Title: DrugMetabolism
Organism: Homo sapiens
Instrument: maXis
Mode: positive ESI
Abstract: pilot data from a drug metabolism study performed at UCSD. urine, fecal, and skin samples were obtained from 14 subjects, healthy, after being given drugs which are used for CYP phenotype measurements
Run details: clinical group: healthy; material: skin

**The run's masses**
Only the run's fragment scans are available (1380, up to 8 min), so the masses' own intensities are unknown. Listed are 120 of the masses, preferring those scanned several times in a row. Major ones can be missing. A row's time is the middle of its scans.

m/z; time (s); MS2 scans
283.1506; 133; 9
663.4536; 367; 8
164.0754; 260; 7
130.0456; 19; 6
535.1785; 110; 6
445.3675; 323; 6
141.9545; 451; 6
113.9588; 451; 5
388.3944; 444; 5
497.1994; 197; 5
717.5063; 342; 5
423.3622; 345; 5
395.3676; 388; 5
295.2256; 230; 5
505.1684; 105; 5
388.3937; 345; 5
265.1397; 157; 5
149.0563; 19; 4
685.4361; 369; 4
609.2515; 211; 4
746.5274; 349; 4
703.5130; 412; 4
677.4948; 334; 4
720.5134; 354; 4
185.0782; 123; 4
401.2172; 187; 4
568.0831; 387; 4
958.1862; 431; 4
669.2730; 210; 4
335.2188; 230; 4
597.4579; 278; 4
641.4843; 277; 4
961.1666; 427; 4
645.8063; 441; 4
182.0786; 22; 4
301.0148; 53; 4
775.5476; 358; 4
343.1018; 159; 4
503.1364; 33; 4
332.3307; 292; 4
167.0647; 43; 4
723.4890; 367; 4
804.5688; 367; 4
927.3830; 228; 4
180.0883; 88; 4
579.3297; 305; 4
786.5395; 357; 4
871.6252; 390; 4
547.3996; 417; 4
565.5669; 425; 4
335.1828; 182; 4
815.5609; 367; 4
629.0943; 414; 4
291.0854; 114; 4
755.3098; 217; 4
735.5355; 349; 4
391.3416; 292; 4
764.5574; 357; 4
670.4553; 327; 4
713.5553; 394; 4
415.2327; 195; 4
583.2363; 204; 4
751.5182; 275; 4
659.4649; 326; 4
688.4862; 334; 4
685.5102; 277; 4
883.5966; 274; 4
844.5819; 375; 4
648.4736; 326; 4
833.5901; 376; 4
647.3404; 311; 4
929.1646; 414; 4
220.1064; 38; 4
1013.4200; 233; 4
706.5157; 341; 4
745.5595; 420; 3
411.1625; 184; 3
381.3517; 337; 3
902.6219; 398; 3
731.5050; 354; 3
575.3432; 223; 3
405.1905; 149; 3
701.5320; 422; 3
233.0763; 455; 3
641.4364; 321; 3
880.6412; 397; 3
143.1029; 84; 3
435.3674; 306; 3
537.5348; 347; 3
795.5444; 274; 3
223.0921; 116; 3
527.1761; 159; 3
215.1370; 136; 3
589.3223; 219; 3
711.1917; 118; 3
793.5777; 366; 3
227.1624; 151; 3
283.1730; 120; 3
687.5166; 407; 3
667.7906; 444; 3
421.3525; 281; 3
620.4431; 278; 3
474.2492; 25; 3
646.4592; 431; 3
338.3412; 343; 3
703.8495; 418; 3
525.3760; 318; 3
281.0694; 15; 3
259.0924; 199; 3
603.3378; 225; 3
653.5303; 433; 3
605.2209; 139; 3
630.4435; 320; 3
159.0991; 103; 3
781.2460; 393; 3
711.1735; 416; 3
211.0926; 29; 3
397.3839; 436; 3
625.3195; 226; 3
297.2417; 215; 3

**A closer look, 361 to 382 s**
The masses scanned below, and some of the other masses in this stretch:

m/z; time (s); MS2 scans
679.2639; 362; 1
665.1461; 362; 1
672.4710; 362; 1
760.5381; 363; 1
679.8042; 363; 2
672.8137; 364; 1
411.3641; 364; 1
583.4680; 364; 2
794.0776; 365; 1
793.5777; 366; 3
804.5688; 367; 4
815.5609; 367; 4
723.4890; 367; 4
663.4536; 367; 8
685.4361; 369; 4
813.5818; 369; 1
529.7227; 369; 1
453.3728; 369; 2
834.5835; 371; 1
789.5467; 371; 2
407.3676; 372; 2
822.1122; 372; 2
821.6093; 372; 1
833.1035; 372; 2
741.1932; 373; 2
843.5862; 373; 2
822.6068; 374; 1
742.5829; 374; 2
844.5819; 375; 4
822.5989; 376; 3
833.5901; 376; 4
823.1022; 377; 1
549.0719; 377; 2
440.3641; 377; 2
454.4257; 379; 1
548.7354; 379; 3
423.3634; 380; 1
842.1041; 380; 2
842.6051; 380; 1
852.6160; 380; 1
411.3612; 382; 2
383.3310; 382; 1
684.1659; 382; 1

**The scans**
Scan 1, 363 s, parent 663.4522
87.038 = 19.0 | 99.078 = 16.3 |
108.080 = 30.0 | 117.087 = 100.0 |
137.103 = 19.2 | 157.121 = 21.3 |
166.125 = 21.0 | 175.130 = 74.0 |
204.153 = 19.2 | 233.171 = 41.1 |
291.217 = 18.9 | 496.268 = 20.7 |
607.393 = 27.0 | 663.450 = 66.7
Composition C42H64O4P+; not identified further. This scan alone may not settle the call. Much of the strong signal is not assigned to this ion.

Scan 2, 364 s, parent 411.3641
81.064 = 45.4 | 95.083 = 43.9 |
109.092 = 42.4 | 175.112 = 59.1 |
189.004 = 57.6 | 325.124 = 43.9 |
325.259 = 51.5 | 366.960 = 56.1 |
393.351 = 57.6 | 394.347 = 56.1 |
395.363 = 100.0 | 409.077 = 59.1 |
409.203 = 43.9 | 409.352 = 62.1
Best ion formula, uncertain: C29H47O+. This scan alone may not settle the call.

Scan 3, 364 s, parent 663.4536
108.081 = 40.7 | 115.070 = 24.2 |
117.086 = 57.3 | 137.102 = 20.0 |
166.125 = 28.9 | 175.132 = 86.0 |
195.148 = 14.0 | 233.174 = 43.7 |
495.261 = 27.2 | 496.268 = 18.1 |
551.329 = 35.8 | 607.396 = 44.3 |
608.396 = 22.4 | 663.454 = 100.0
Composition C42H64O4P+; not identified further. This scan alone may not settle the call.

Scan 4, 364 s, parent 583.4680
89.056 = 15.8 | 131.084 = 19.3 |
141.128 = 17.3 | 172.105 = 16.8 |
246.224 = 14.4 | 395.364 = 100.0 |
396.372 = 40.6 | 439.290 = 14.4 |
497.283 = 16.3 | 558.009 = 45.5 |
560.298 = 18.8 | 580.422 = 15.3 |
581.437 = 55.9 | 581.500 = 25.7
Best ion formula, uncertain: C36H64NaO4+. This ion alone may not settle the call.

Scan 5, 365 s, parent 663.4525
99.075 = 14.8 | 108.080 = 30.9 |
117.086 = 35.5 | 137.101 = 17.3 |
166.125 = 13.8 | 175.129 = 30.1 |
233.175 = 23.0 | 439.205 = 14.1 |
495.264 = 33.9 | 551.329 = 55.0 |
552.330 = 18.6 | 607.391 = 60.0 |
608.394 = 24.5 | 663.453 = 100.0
[M+H]+ of C42H63O4P; a weak lead is Tris(2,4-di-tert-butylphenyl)phosphate, CC(C)(C)c1ccc(OP(=O)(Oc2ccc(C(C)(C)C)cc2C(C)(C)C)Oc2ccc(C(C)(C)C)cc2C(C)(C)C)c(C(C)(C)C)c1 or something close to it. Confidence 0.51. Likely class: Organic phosphoric acids and derivatives.
Peaks:
439.205 = C26H32O4P+
495.264 = C30H40O4P+ loss of C12H24
551.329 = C34H48O4P+ loss of C8H16
607.391 = C38H56O4P+ loss of C4H8
663.453 = C42H64O4P+ precursor
Possible structures for C42H63O4P [M+H]+ (probability):
Tris(2,4-di-tert-butylphenyl)phosphate, CC(C)(C)c1ccc(OP(=O)(Oc2ccc(C(C)(C)C)cc2C(C)(C)C)Oc2ccc(C(C)(C)C)cc2C(C)(C)C)c(C(C)(C)C)c1: 48%
tris(2,6-ditert-butylphenyl) phosphate, CC(C)(C)c1cccc(C(C)(C)C)c1OP(=O)(Oc1c(C(C)(C)C)cccc1C(C)(C)C)Oc1c(C(C)(C)C)cccc1C(C)(C)C: 6%
something else: 46%

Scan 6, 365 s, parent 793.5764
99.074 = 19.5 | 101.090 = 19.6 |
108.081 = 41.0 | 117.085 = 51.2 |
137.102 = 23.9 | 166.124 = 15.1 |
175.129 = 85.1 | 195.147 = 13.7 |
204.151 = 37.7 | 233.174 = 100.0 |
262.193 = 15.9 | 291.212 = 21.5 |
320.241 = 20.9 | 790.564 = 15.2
Best ion formula, uncertain: C44H83NaO8P+. This ion alone may not settle the call. Much of the strong signal is not assigned to this ion.

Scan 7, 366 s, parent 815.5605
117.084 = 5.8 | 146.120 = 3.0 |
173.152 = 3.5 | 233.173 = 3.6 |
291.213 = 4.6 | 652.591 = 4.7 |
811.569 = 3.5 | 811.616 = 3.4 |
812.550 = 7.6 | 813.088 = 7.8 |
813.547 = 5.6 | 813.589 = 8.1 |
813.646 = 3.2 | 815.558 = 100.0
Best ion formula, uncertain: C46H81NaO8P+. This ion alone may not settle the call.

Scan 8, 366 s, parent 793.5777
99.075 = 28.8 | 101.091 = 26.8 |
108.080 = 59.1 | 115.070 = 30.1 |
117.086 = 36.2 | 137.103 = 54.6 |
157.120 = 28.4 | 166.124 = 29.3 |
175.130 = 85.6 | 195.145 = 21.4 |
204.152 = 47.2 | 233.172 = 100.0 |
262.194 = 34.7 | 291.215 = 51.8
Best ion formula, uncertain: C44H83NaO8P+. This ion alone may not settle the call. Much of the strong signal is not assigned to this ion.

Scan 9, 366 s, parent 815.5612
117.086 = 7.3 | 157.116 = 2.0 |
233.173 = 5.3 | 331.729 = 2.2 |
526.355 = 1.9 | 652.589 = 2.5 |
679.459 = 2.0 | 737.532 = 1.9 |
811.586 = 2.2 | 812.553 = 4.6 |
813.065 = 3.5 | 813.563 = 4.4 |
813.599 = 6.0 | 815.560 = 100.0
Best ion formula, uncertain: C48H80O8P+. This ion alone may not settle the call.

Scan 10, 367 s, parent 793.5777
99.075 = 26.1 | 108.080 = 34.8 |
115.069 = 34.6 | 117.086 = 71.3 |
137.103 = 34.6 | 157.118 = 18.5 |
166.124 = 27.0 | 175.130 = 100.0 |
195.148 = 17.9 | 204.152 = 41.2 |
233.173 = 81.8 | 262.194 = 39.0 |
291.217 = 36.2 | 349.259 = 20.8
Best ion formula, uncertain: C44H83NaO8P+. This ion alone may not settle the call. Much of the strong signal is not assigned to this ion.

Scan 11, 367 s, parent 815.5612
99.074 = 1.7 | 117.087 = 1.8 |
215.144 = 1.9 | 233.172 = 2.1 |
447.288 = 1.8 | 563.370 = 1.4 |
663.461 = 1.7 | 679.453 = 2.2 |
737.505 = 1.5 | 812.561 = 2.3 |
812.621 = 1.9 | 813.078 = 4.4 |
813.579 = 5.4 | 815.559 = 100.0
Best ion formula, uncertain: C48H80O8P+. This ion alone may not settle the call.

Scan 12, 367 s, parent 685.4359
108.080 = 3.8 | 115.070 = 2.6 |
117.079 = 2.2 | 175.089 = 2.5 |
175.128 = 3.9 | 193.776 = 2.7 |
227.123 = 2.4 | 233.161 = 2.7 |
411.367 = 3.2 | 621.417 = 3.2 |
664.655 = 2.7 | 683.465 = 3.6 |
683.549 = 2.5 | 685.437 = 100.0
Elutes with scan 5, and together they fit one molecule, C42H63O4P, as [M+H]+ there and [M+Na]+ here. So this ion is probably C42H63NaO4P+.

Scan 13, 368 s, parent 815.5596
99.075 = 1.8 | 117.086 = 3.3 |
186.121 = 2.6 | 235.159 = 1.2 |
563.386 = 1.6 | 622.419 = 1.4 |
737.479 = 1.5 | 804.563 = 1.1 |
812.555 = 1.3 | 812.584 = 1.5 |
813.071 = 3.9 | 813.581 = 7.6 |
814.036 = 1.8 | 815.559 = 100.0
Best ion formula, uncertain: C48H80O8P+. This ion alone may not settle the call.

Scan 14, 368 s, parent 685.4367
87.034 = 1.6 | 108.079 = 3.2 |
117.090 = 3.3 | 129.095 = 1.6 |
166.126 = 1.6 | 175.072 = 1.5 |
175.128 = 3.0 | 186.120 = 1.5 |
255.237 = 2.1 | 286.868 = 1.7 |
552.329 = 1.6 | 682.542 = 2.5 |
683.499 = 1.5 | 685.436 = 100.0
Appears at about the same time as scan 5, and the two masses fit one molecule, C42H63O4P, as [M+H]+ there and [M+Na]+ here. The ion is then C42H63NaO4P+.

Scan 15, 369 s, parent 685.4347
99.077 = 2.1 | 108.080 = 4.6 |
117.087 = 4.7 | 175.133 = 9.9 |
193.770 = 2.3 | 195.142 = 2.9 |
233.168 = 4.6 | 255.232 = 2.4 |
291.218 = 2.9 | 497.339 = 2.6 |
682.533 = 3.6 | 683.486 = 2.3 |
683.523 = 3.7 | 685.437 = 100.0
Elutes with scan 5, and the two masses fit one molecule, C42H63O4P, as [M+H]+ there and [M+Na]+ here. That would make the ion C42H63NaO4P+.

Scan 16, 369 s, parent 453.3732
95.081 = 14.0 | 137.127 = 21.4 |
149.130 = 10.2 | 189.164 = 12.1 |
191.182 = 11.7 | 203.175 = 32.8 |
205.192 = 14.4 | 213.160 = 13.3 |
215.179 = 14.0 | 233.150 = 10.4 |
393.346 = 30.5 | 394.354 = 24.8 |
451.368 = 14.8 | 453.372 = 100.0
Best ion formula, uncertain: C31H49O2+.

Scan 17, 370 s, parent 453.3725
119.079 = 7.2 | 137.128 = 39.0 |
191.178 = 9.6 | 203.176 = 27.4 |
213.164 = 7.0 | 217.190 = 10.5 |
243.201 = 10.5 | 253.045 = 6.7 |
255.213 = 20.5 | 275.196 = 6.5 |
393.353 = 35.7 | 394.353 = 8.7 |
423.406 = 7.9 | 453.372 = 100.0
Best ion formula, uncertain: C31H49O2+.

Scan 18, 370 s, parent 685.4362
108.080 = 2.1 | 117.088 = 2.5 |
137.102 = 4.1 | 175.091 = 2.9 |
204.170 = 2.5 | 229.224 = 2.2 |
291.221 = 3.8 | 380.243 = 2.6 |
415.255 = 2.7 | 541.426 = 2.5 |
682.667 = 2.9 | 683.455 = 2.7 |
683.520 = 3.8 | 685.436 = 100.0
Appears at about the same time as scan 5, and together they fit one molecule, C42H63O4P, as [M+H]+ there and [M+Na]+ here. So this ion is probably C42H63NaO4P+.

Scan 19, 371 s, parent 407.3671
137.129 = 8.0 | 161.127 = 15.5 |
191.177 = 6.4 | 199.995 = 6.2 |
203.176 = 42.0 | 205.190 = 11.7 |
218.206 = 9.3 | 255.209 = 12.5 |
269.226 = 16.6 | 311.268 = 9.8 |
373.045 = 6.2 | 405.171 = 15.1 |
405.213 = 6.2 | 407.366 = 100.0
Best ion formula, uncertain: C30H47+.

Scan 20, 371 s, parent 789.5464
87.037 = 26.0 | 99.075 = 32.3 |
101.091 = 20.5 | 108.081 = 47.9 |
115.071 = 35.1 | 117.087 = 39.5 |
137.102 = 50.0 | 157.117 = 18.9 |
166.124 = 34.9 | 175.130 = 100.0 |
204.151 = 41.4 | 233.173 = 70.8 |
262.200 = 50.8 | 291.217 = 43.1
Best ion formula, uncertain: C46H78O8P+. This ion alone may not settle the call. Much of the strong signal is not assigned to this ion.

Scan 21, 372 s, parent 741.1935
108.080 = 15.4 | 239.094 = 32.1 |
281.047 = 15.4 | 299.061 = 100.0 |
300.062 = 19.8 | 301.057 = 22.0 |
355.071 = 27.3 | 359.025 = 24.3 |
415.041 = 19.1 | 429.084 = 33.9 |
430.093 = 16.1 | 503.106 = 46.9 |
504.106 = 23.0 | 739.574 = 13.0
Reads as siloxane background ion. Confidence 0.95.

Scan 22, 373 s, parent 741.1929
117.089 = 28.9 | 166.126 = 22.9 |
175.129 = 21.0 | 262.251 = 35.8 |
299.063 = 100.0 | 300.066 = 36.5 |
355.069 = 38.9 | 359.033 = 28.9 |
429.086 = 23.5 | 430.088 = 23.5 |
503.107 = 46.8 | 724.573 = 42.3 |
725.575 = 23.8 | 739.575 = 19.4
Reads as siloxane background ion. This scan alone may not settle the call. Confidence 0.93.

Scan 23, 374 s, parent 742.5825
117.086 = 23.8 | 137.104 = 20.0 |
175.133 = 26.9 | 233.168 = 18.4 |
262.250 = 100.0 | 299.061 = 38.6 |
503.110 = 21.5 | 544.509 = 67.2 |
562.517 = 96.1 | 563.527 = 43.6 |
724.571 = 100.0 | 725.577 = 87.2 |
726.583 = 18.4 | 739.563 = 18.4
C42H80NO9+; most likely C42H79NO9 as [M+H]+. No structure assigned. Confidence 0.93. Likely class: Sphingolipids.
Peaks:
175.133 = C9H19O3+
262.250 = C18H32N+
544.509 = C36H66NO2+ loss of C6H14O7
562.517 = C36H68NO3+ loss of C6H12O6
724.571 = C42H78NO8+ loss of H2O

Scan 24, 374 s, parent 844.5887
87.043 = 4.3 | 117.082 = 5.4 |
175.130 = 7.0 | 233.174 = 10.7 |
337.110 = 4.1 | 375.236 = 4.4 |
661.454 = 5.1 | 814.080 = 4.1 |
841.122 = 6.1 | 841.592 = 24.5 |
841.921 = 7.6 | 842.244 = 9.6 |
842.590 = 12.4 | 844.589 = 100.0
Small ions: 87.043 C4H7O2+.

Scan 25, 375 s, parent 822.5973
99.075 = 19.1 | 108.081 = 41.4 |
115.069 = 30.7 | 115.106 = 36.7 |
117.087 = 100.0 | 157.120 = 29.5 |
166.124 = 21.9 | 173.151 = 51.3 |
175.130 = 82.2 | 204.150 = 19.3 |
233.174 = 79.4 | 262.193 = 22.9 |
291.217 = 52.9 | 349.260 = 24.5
Small ions: 166.124 C10H16NO+, 108.081 C7H10N+.

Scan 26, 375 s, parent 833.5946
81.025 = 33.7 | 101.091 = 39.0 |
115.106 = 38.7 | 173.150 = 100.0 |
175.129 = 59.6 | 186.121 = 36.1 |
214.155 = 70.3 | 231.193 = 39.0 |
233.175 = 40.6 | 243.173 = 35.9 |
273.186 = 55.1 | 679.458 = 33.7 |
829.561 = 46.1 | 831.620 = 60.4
Best ion formula, uncertain: C48H83NO8P+. What was isolated is the M+1 isotope of that ion. Confidence 0.56.

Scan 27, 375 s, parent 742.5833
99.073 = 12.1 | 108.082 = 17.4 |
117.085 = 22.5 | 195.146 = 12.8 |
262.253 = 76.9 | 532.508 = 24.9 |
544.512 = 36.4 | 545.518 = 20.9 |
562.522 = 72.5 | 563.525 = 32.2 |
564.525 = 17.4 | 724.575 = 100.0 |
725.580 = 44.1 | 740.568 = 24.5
C42H80NO9+; most likely C42H79NO9 as [M+H]+. No structure assigned. Confidence 0.92. Likely class: Sphingolipids.
Peaks:
108.082 = C7H10N+
262.253 = C18H32N+
532.508 = C35H66NO2+
544.512 = C36H66NO2+ loss of C6H14O7
562.522 = C36H68NO3+ loss of C6H12O6
724.575 = C42H78NO8+ loss of H2O

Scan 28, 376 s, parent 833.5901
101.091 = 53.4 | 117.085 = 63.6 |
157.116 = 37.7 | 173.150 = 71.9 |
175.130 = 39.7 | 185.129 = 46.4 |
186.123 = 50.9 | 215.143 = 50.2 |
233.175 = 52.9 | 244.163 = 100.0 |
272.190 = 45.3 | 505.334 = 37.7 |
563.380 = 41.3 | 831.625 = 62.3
Best ion formula, uncertain: C48H83NO8P+. What was isolated is the M+1 isotope of that ion.

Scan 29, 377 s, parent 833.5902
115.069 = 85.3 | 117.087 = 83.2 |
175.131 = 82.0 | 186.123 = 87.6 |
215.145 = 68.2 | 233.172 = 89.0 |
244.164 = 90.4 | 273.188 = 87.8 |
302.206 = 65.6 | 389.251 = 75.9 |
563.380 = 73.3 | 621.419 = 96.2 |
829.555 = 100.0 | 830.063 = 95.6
Best ion formula, uncertain: C48H83NO8P+. What was isolated is the M+1 isotope of that ion.

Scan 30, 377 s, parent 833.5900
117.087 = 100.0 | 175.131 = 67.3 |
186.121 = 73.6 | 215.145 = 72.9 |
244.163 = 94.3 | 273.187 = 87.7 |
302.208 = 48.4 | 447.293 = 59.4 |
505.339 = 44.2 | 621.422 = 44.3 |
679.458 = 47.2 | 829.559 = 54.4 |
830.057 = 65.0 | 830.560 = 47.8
Best ion formula, uncertain: C48H83NO8P+. What was isolated is the M+1 isotope of that ion.

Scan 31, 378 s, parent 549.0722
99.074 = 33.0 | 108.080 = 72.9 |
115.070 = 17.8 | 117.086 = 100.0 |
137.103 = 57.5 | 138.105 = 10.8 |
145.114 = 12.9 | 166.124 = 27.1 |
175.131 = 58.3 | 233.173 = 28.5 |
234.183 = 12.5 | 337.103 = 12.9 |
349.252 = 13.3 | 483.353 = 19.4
Small ions: 166.124 C10H16NO+.

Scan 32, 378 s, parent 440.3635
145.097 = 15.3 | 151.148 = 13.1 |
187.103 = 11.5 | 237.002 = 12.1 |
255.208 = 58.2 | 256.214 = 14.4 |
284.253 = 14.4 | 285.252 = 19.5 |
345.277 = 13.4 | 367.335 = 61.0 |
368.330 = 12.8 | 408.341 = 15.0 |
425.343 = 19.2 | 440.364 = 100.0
Small ions: 151.148 C11H19+.

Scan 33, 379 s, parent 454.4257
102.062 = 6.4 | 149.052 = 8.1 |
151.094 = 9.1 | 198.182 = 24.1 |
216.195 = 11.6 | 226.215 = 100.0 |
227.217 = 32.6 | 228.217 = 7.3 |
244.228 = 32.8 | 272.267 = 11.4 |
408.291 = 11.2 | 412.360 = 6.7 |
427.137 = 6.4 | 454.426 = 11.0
Tentatively the lipid Cer 28:1;O2 (C28H55NO3, [M+H]+). Confidence 0.58.
Peaks:
216.195 = C12H26NO2+
226.215 = C14H28NO+
244.228 = C14H30NO2+
454.426 = C28H56NO3+ precursor

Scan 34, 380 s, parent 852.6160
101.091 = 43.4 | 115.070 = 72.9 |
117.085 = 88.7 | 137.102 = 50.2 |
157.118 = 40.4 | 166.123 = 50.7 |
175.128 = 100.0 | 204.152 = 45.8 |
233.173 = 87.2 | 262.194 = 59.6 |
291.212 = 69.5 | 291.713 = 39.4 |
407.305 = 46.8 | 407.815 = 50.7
Small ions: 166.123 C10H16NO+.

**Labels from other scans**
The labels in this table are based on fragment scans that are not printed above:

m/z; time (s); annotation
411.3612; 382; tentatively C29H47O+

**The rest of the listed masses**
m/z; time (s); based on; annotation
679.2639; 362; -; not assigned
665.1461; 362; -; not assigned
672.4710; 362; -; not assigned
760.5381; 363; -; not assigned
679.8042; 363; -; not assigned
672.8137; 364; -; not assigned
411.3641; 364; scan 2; tentatively C29H47O+
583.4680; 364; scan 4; tentatively C36H64NaO4+
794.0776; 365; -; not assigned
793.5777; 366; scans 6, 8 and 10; tentatively C44H83NaO8P+ (the spectrum may be mixed)
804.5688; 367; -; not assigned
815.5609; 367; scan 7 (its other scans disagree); tentatively C46H81NaO8P+
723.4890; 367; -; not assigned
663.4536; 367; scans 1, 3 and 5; tentatively Tris(2,4-di-tert-butylphenyl)phosphate or an isomer, C42H63O4P [M+H]+, usually a lab contaminant
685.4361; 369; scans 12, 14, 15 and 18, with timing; probably [M+Na]+ of the molecule that gives 663.4536 (tentatively Tris(2,4-di-tert-butylphenyl)phosphate or an isomer), usually a lab contaminant
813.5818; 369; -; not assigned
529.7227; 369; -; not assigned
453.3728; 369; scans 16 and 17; tentatively C31H49O2+
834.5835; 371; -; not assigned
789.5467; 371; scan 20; tentatively C46H78O8P+ (the spectrum may be mixed)
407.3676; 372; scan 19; tentatively C30H47+
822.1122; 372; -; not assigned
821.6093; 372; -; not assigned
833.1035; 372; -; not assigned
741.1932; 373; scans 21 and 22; probably a siloxane background ion
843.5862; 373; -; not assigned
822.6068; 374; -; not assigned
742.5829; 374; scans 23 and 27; probably C42H79NO9 [M+H]+
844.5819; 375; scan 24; not assigned
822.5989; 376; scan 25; not assigned
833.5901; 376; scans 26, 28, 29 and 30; perhaps an isotope peak of C48H83NO8P+
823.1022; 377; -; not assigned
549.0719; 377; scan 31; not assigned
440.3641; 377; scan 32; not assigned
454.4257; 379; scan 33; tentatively Cer 28:1;O2, C28H55NO3 [M+H]+
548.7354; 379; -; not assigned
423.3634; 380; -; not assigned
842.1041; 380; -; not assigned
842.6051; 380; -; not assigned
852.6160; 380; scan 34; not assigned
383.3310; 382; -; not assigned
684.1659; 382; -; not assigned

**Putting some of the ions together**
- At 367 s, 2 masses probably come from one molecule, tentatively Tris(2,4-di-tert-butylphenyl)phosphate or an isomer (C42H63O4P), usually a lab contaminant: 663.4536 [M+H]+ and 685.4361 [M+Na]+.